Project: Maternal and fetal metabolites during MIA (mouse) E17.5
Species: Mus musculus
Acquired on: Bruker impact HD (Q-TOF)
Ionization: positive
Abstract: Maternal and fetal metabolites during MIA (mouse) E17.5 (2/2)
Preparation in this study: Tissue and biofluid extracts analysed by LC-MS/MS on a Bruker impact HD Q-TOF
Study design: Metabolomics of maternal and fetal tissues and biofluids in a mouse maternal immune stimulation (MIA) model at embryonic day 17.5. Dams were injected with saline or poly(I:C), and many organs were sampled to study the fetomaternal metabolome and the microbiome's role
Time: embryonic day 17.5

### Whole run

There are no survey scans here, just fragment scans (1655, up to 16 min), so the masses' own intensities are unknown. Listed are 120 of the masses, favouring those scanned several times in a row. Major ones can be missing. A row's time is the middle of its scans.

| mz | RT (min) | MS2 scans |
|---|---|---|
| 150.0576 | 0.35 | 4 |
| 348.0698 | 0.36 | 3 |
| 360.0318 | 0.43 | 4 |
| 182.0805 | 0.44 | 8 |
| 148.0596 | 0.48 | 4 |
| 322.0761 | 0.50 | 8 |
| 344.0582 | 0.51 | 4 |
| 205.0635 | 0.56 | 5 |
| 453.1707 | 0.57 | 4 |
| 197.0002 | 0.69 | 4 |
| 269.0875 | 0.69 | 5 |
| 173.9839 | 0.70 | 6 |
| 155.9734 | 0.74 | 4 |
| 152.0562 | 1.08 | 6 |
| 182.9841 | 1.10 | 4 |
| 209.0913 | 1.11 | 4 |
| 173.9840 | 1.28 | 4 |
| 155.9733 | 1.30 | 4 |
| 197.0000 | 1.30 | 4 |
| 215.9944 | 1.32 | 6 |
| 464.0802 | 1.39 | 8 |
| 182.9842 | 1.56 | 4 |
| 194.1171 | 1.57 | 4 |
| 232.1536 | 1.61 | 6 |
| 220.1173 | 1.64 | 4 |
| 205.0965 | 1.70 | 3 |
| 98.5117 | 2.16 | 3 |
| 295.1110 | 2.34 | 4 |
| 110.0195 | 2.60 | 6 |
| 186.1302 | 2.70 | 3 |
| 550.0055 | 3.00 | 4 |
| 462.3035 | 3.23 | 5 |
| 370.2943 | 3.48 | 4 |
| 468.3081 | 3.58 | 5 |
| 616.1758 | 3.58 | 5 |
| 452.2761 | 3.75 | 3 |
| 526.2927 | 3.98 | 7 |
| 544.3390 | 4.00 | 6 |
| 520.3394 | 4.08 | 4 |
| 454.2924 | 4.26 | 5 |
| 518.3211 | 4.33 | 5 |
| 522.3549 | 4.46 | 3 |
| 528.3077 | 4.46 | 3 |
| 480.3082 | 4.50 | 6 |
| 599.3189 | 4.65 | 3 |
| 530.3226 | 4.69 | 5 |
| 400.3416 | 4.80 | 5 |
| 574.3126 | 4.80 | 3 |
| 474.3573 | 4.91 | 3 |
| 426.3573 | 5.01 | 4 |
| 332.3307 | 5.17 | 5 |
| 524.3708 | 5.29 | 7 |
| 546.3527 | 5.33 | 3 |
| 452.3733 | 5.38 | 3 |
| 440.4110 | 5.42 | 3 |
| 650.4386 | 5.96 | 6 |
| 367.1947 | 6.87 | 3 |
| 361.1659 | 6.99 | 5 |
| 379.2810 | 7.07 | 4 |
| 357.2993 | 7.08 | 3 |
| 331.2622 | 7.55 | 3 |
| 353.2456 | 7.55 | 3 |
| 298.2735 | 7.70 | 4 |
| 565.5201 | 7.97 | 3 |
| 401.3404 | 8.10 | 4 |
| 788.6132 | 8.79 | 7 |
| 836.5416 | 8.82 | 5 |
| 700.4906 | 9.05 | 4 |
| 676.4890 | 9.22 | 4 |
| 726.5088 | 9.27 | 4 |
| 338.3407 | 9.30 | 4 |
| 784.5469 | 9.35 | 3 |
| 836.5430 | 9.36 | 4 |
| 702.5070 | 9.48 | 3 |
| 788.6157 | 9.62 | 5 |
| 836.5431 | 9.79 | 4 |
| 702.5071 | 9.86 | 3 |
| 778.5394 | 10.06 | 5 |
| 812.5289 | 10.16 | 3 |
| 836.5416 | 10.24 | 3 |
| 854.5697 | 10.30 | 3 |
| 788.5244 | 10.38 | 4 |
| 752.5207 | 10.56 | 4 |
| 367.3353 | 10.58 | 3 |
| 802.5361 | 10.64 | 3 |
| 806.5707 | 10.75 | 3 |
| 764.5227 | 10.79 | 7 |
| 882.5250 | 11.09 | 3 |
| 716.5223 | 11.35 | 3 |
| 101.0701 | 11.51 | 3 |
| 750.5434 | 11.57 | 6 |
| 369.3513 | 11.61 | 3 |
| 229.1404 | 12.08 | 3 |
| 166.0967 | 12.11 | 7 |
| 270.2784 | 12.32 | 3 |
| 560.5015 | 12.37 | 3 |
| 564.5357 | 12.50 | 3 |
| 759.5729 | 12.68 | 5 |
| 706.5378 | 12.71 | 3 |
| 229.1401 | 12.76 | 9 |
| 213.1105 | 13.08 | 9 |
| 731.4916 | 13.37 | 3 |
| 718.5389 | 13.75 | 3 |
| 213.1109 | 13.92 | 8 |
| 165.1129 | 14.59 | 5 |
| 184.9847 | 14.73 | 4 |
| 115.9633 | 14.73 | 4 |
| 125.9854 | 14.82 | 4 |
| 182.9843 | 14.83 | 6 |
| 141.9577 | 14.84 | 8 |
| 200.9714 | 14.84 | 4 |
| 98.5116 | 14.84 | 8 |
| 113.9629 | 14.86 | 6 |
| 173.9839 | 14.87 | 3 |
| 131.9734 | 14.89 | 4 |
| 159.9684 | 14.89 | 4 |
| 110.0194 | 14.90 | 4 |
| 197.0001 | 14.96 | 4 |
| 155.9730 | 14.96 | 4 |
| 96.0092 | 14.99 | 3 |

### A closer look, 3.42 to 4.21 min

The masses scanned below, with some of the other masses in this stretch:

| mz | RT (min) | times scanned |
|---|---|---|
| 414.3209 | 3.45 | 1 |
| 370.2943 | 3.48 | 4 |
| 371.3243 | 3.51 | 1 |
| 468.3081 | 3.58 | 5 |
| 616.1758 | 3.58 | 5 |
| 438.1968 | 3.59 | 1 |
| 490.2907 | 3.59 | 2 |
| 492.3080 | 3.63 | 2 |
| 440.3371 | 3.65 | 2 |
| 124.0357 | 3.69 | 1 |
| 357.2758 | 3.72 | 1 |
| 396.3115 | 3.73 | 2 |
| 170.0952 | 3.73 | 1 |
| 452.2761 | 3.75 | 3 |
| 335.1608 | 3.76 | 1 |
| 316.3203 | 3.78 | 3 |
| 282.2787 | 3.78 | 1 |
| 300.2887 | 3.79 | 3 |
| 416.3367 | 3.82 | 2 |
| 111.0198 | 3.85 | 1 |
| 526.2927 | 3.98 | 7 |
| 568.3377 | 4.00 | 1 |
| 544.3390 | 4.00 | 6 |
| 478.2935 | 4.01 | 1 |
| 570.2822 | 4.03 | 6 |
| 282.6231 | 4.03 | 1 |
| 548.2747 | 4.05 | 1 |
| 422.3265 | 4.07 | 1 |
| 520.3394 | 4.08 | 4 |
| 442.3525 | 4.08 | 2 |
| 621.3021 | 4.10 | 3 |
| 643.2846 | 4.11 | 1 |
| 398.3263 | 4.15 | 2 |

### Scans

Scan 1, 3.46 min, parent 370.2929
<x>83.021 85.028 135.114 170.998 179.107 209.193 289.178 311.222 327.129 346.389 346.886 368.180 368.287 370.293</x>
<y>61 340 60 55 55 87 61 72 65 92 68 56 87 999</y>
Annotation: Tentative composition C21H40NO4+. This scan alone may not settle the call.

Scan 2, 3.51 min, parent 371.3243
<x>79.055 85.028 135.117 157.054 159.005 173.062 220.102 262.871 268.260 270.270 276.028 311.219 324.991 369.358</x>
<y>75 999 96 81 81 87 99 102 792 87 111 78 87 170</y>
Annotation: Tentative composition C21H43N2O3+. This scan alone may not settle the call.

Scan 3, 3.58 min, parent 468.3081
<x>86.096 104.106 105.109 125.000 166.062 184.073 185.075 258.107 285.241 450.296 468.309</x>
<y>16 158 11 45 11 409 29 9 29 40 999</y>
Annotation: Fragments are those of a lysophosphatidylcholine. Mass fits LPC 14:0, C22H46NO7P, as [M+H]+.
Peak formulas, by exact mass:
  104.106: C5H14NO+
  125.000: C2H6O4P+
  184.073: C5H15NO4P+
  285.241: C17H33O3+ loss of C5H14NO4P
  450.296: C22H45NO6P+ loss of H2O
  468.309: C22H47NO7P+ precursor

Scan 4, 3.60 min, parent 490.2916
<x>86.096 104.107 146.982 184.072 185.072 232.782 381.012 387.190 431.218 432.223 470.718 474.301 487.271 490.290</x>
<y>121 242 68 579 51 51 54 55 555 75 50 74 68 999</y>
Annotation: Comes out with scan 3, and together they fit one molecule, C22H46NO7P, as [M+H]+ there and [M+Na]+ here. So this ion is probably C22H46NNaO7P+.
Peak formulas, by exact mass:
  86.096: C5H12N+
  104.107: C5H14NO+
  387.190: C17H33NaO6P+ loss of C5H13NO
  490.290: C22H46NNaO7P+ precursor

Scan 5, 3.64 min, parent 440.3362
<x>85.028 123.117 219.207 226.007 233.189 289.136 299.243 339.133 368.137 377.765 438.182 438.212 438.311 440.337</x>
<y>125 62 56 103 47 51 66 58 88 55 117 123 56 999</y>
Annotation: Tentative composition C25H46NO5+.

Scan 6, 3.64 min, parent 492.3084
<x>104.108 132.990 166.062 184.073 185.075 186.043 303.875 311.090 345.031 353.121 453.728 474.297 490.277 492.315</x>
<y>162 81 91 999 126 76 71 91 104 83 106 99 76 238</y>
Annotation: Likely the lipid LPC 16:2 (C24H46NO7P, [M+H]+).
Peak formulas, by exact mass:
  166.062: C5H13NO3P+
  184.073: C5H15NO4P+
  474.297: C24H45NO6P+ loss of H2O

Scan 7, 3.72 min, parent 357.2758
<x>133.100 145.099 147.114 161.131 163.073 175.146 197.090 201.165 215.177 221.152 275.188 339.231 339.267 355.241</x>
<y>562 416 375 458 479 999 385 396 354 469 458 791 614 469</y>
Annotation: Small ions: 133.100 C10H13+. No formula scored well. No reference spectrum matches.

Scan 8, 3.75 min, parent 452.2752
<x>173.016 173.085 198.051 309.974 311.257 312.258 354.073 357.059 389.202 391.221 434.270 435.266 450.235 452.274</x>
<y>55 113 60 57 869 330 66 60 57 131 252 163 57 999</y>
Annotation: Level 3: LPE 16:1 | C21H42NO7P | [M+H]+.
Peak formulas, by exact mass:
  198.051: C5H13NO5P+
  311.257: C19H35O3+ loss of C2H8NO4P
  391.221: C19H36O6P+ loss of C2H7NO
  452.274: C21H43NO7P+ precursor

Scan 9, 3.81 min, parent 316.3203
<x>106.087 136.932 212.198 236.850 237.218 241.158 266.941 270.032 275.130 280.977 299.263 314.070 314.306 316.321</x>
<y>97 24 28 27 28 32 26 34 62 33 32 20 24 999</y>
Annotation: Tentative composition C19H42NO2+.

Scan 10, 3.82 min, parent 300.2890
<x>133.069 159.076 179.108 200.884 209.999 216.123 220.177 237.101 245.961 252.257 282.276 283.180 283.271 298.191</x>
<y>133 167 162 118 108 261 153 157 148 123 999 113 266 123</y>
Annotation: Composition C18H38NO2+; not identified further. Much of the strong signal is not assigned to this ion.

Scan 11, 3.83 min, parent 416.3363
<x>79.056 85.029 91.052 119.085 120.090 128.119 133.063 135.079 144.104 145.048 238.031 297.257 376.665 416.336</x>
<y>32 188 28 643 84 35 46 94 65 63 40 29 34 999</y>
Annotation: Small ions: 119.085 C9H11+, 85.029 C4H5O2+. Tentative formulas, best first: C23H46NO5+ 0.35. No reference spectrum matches.

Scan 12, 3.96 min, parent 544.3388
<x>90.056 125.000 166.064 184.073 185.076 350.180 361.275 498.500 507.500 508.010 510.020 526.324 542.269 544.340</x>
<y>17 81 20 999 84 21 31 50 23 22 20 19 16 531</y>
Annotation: A weak lead: LPC 20:4, C28H50NO7P, [M+H]+. This scan alone may not settle the call.
Peak formulas, by exact mass:
  125.000: C2H6O4P+
  184.073: C5H15NO4P+
  544.340: C28H51NO7P+ precursor

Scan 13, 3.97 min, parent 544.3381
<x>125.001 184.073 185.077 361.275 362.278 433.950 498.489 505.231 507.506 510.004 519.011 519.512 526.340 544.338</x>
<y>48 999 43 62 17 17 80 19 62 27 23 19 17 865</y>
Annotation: A weak lead: LPC 20:4, C28H50NO7P, [M+H]+. This scan alone may not settle the call.
Peak formulas, by exact mass:
  184.073: C5H15NO4P+
  544.338: C28H51NO7P+ precursor

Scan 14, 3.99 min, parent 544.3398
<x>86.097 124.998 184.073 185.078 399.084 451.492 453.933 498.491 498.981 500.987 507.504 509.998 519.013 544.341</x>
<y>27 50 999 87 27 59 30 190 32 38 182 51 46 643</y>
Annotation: A weak lead: LPC 20:4, C28H50NO7P, [M+H]+.
Peak formulas, by exact mass:
  184.073: C5H15NO4P+
  544.341: C28H51NO7P+ precursor

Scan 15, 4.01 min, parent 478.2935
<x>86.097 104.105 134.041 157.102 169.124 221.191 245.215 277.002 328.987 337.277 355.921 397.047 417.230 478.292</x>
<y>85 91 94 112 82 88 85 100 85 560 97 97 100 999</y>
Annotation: Tentative composition C23H45NO7P+. This scan alone may not settle the call.

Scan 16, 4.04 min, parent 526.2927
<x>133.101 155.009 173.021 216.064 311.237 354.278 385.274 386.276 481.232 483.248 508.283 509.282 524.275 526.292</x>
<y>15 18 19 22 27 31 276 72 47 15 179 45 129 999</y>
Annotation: Ion C27H45NO7P+, likely [M+H]+ of C27H44NO7P; structure open. Class: Glycerophospholipids.
Peak formulas, by exact mass:
  133.101: C10H13+
  155.009: C3H8O5P+
  173.021: C3H10O6P+
  311.237: C22H31O+
  354.278: C24H36NO+ loss of C3H9O6P
  385.274: C25H37O3+ loss of C2H8NO4P
  481.232: C25H38O7P+ loss of C2H7N
  483.248: C25H40O7P+ loss of C2H5N
  508.283: C27H43NO6P+ loss of H2O
  526.292: C27H45NO7P+ precursor

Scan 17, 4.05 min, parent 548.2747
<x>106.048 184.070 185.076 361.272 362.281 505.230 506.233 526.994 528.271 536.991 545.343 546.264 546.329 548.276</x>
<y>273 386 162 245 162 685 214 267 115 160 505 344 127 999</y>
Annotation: Appears at about the same time as scan 16, and together they fit one molecule, C27H44NO7P, as [M+H]+ there and [M+Na]+ here. Without that clue: No formula scored well. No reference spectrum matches.

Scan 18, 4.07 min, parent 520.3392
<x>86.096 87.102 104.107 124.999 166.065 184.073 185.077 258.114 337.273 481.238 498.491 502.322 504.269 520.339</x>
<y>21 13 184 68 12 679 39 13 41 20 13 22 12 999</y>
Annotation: lysophosphatidylcholine; LPC 18:2; C26H50NO7P; [M+H]+.
Peak formulas, by exact mass:
  104.107: C5H14NO+
  124.999: C2H6O4P+
  184.073: C5H15NO4P+
  337.273: C21H37O3+ loss of C5H14NO4P
  520.339: C26H51NO7P+ precursor

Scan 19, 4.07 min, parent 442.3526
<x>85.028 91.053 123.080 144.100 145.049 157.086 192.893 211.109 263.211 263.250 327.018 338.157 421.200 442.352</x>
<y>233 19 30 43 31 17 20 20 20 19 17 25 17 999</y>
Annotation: CAR 18:1;O, C25H47NO5, [M+H]+; acylcarnitine by its class-specific fragments. The places of the oxygens and of any double bond are not determined.
Peak formulas, by exact mass:
  85.028: C4H5O2+
  123.080: C8H11O+
  145.049: C6H9O4+
  157.086: C8H13O3+
  442.352: C25H48NO5+ precursor

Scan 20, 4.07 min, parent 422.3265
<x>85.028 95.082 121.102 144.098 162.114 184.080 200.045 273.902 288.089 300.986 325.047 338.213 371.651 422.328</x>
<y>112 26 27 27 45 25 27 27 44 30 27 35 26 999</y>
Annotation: Small ions: 85.028 C4H5O2+. No formula scored well. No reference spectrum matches.

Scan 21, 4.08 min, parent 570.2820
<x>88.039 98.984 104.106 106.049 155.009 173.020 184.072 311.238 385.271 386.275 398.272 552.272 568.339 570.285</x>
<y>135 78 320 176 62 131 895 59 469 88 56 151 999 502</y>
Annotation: Small ions: 106.049 C3H8NO3+, 104.106 C5H14NO+, 88.039 C3H6NO2+. No formula scored well. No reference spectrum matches.

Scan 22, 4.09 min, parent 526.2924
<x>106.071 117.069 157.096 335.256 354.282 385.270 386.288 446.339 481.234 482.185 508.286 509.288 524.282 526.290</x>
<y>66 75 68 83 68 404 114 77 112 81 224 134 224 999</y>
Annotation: Tentative composition C27H45NO7P+.

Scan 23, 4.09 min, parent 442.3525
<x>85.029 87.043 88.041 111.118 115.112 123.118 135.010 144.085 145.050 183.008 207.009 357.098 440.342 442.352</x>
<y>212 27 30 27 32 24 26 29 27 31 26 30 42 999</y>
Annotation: Tentative composition C25H48NO5+.

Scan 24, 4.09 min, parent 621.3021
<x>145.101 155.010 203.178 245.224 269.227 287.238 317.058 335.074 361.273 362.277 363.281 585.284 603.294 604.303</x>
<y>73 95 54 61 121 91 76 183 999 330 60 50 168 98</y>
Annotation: Likely the lipid LPI 20:4 (C29H49O12P, [M+H]+).
Peak formulas, by exact mass:
  145.101: C11H13+
  155.010: C3H8O5P+
  203.178: C15H23+
  361.273: C23H37O3+

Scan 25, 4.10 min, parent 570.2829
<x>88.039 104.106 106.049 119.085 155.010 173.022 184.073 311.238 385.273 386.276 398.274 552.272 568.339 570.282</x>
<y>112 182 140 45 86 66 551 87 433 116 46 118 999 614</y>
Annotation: Composition C28H45NO9P+; not identified further.
Peak formulas, by exact mass:
  88.039: C3H6NO2+
  104.106: C5H14NO+
  106.049: C3H8NO3+
  119.085: C9H11+
  155.010: C3H8O5P+
  184.073: C5H15NO4P+
  385.273: C25H37O3+ loss of C3H8NO6P
  552.272: C28H43NO8P+ loss of H2O
  570.282: C28H45NO9P+ precursor

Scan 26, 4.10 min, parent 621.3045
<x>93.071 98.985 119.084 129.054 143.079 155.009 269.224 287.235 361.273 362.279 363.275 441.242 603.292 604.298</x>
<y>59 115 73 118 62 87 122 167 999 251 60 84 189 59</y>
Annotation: Likely the lipid LPI 20:4 (C29H49O12P, [M+H]+).
Peak formulas, by exact mass:
  119.084: C9H11+
  129.054: C6H9O3+
  287.235: C20H31O+
  361.273: C23H37O3+
  603.292: C29H48O11P+ loss of H2O

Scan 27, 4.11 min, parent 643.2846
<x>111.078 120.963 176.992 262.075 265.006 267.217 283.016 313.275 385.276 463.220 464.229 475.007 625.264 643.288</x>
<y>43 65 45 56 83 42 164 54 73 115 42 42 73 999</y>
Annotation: Elutes with scan 24, and together they fit one molecule, C29H49O12P, as [M+H]+ there and [M+Na]+ here. From this scan alone: Ion C32H41F2N6O4S+; neutral C32H40F2N6O4S, RDBE 15; structure open.
Peak formulas, by exact mass:
  313.275: C17H34FN4+

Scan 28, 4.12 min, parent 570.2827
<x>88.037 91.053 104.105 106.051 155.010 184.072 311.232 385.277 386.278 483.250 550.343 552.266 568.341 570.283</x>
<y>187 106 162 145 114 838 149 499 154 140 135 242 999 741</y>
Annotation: Tentative composition C28H45NO9P+. This scan alone may not settle the call.

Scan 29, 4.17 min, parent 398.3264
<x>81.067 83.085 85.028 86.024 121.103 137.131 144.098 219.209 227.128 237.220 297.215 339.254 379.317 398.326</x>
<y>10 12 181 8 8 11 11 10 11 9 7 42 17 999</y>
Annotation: Composition C23H44NO4+; not identified further. This scan alone may not settle the call.
Peak formulas, by exact mass:
  83.085: C6H11+
  85.028: C4H5O2+
  86.024: C3H4NO2+
  219.209: C16H27+ loss of C7H17NO4
  227.128: C12H19O4+ loss of C11H25N
  237.220: C16H29O+ loss of C7H15NO3
  398.326: C23H44NO4+ precursor

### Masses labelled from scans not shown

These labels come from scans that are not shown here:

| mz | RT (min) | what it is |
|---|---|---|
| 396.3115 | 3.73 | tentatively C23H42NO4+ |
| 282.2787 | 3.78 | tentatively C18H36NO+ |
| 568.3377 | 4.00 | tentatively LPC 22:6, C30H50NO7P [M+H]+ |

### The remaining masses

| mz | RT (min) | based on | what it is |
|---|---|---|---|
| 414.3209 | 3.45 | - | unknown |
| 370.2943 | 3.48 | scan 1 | tentatively C21H40NO4+ |
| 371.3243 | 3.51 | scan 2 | tentatively C21H43N2O3+ |
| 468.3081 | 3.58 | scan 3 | LPC 14:0, C22H46NO7P [M+H]+ |
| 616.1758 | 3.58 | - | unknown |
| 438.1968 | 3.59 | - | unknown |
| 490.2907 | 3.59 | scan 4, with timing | probably [M+Na]+ of the molecule that gives 468.3081 (LPC 14:0) |
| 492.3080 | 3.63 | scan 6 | likely LPC 16:2, C24H46NO7P [M+H]+ |
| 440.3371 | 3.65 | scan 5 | tentatively C25H46NO5+ |
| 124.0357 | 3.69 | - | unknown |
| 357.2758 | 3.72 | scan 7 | unknown |
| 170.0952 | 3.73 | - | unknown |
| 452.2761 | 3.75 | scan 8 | LPE 16:1, C21H42NO7P [M+H]+ |
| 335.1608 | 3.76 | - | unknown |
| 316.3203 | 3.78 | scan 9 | tentatively C19H42NO2+ |
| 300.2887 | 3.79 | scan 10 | probably C18H38NO2+ (the spectrum may be mixed) |
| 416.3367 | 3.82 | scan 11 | unknown |
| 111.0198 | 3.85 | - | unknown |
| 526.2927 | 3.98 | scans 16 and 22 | probably C27H44NO7P [M+H]+ |
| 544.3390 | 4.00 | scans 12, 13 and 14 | tentatively LPC 20:4, C28H50NO7P [M+H]+ |
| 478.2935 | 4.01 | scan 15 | tentatively C23H45NO7P+ |
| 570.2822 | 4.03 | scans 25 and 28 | C28H45NO9P+ |
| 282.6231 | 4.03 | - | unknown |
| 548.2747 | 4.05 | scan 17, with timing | probably [M+Na]+ of the molecule that gives 526.2927 (C27H44NO7P) |
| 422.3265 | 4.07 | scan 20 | unknown |
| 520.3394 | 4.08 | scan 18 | LPC 18:2, C26H50NO7P [M+H]+ |
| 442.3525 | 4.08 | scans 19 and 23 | CAR 18:1;O, C25H47NO5 [M+H]+ |
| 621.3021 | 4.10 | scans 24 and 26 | likely LPI 20:4, C29H49O12P [M+H]+ |
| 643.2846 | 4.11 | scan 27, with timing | C32H41F2N6O4S+, though it may just be [M+Na]+ of the molecule that gives 621.3021 (likely LPI 20:4) |
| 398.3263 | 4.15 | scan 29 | probably C23H44NO4+ |

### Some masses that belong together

- At 3.58 min, 2 masses probably come from one molecule, LPC 14:0 (C22H46NO7P): 468.3081 [M+H]+ and 490.2907 [M+Na]+.
- At 3.98 min, 2 masses probably come from one molecule, C27H44NO7P: 526.2927 [M+H]+ and 548.2747 [M+Na]+.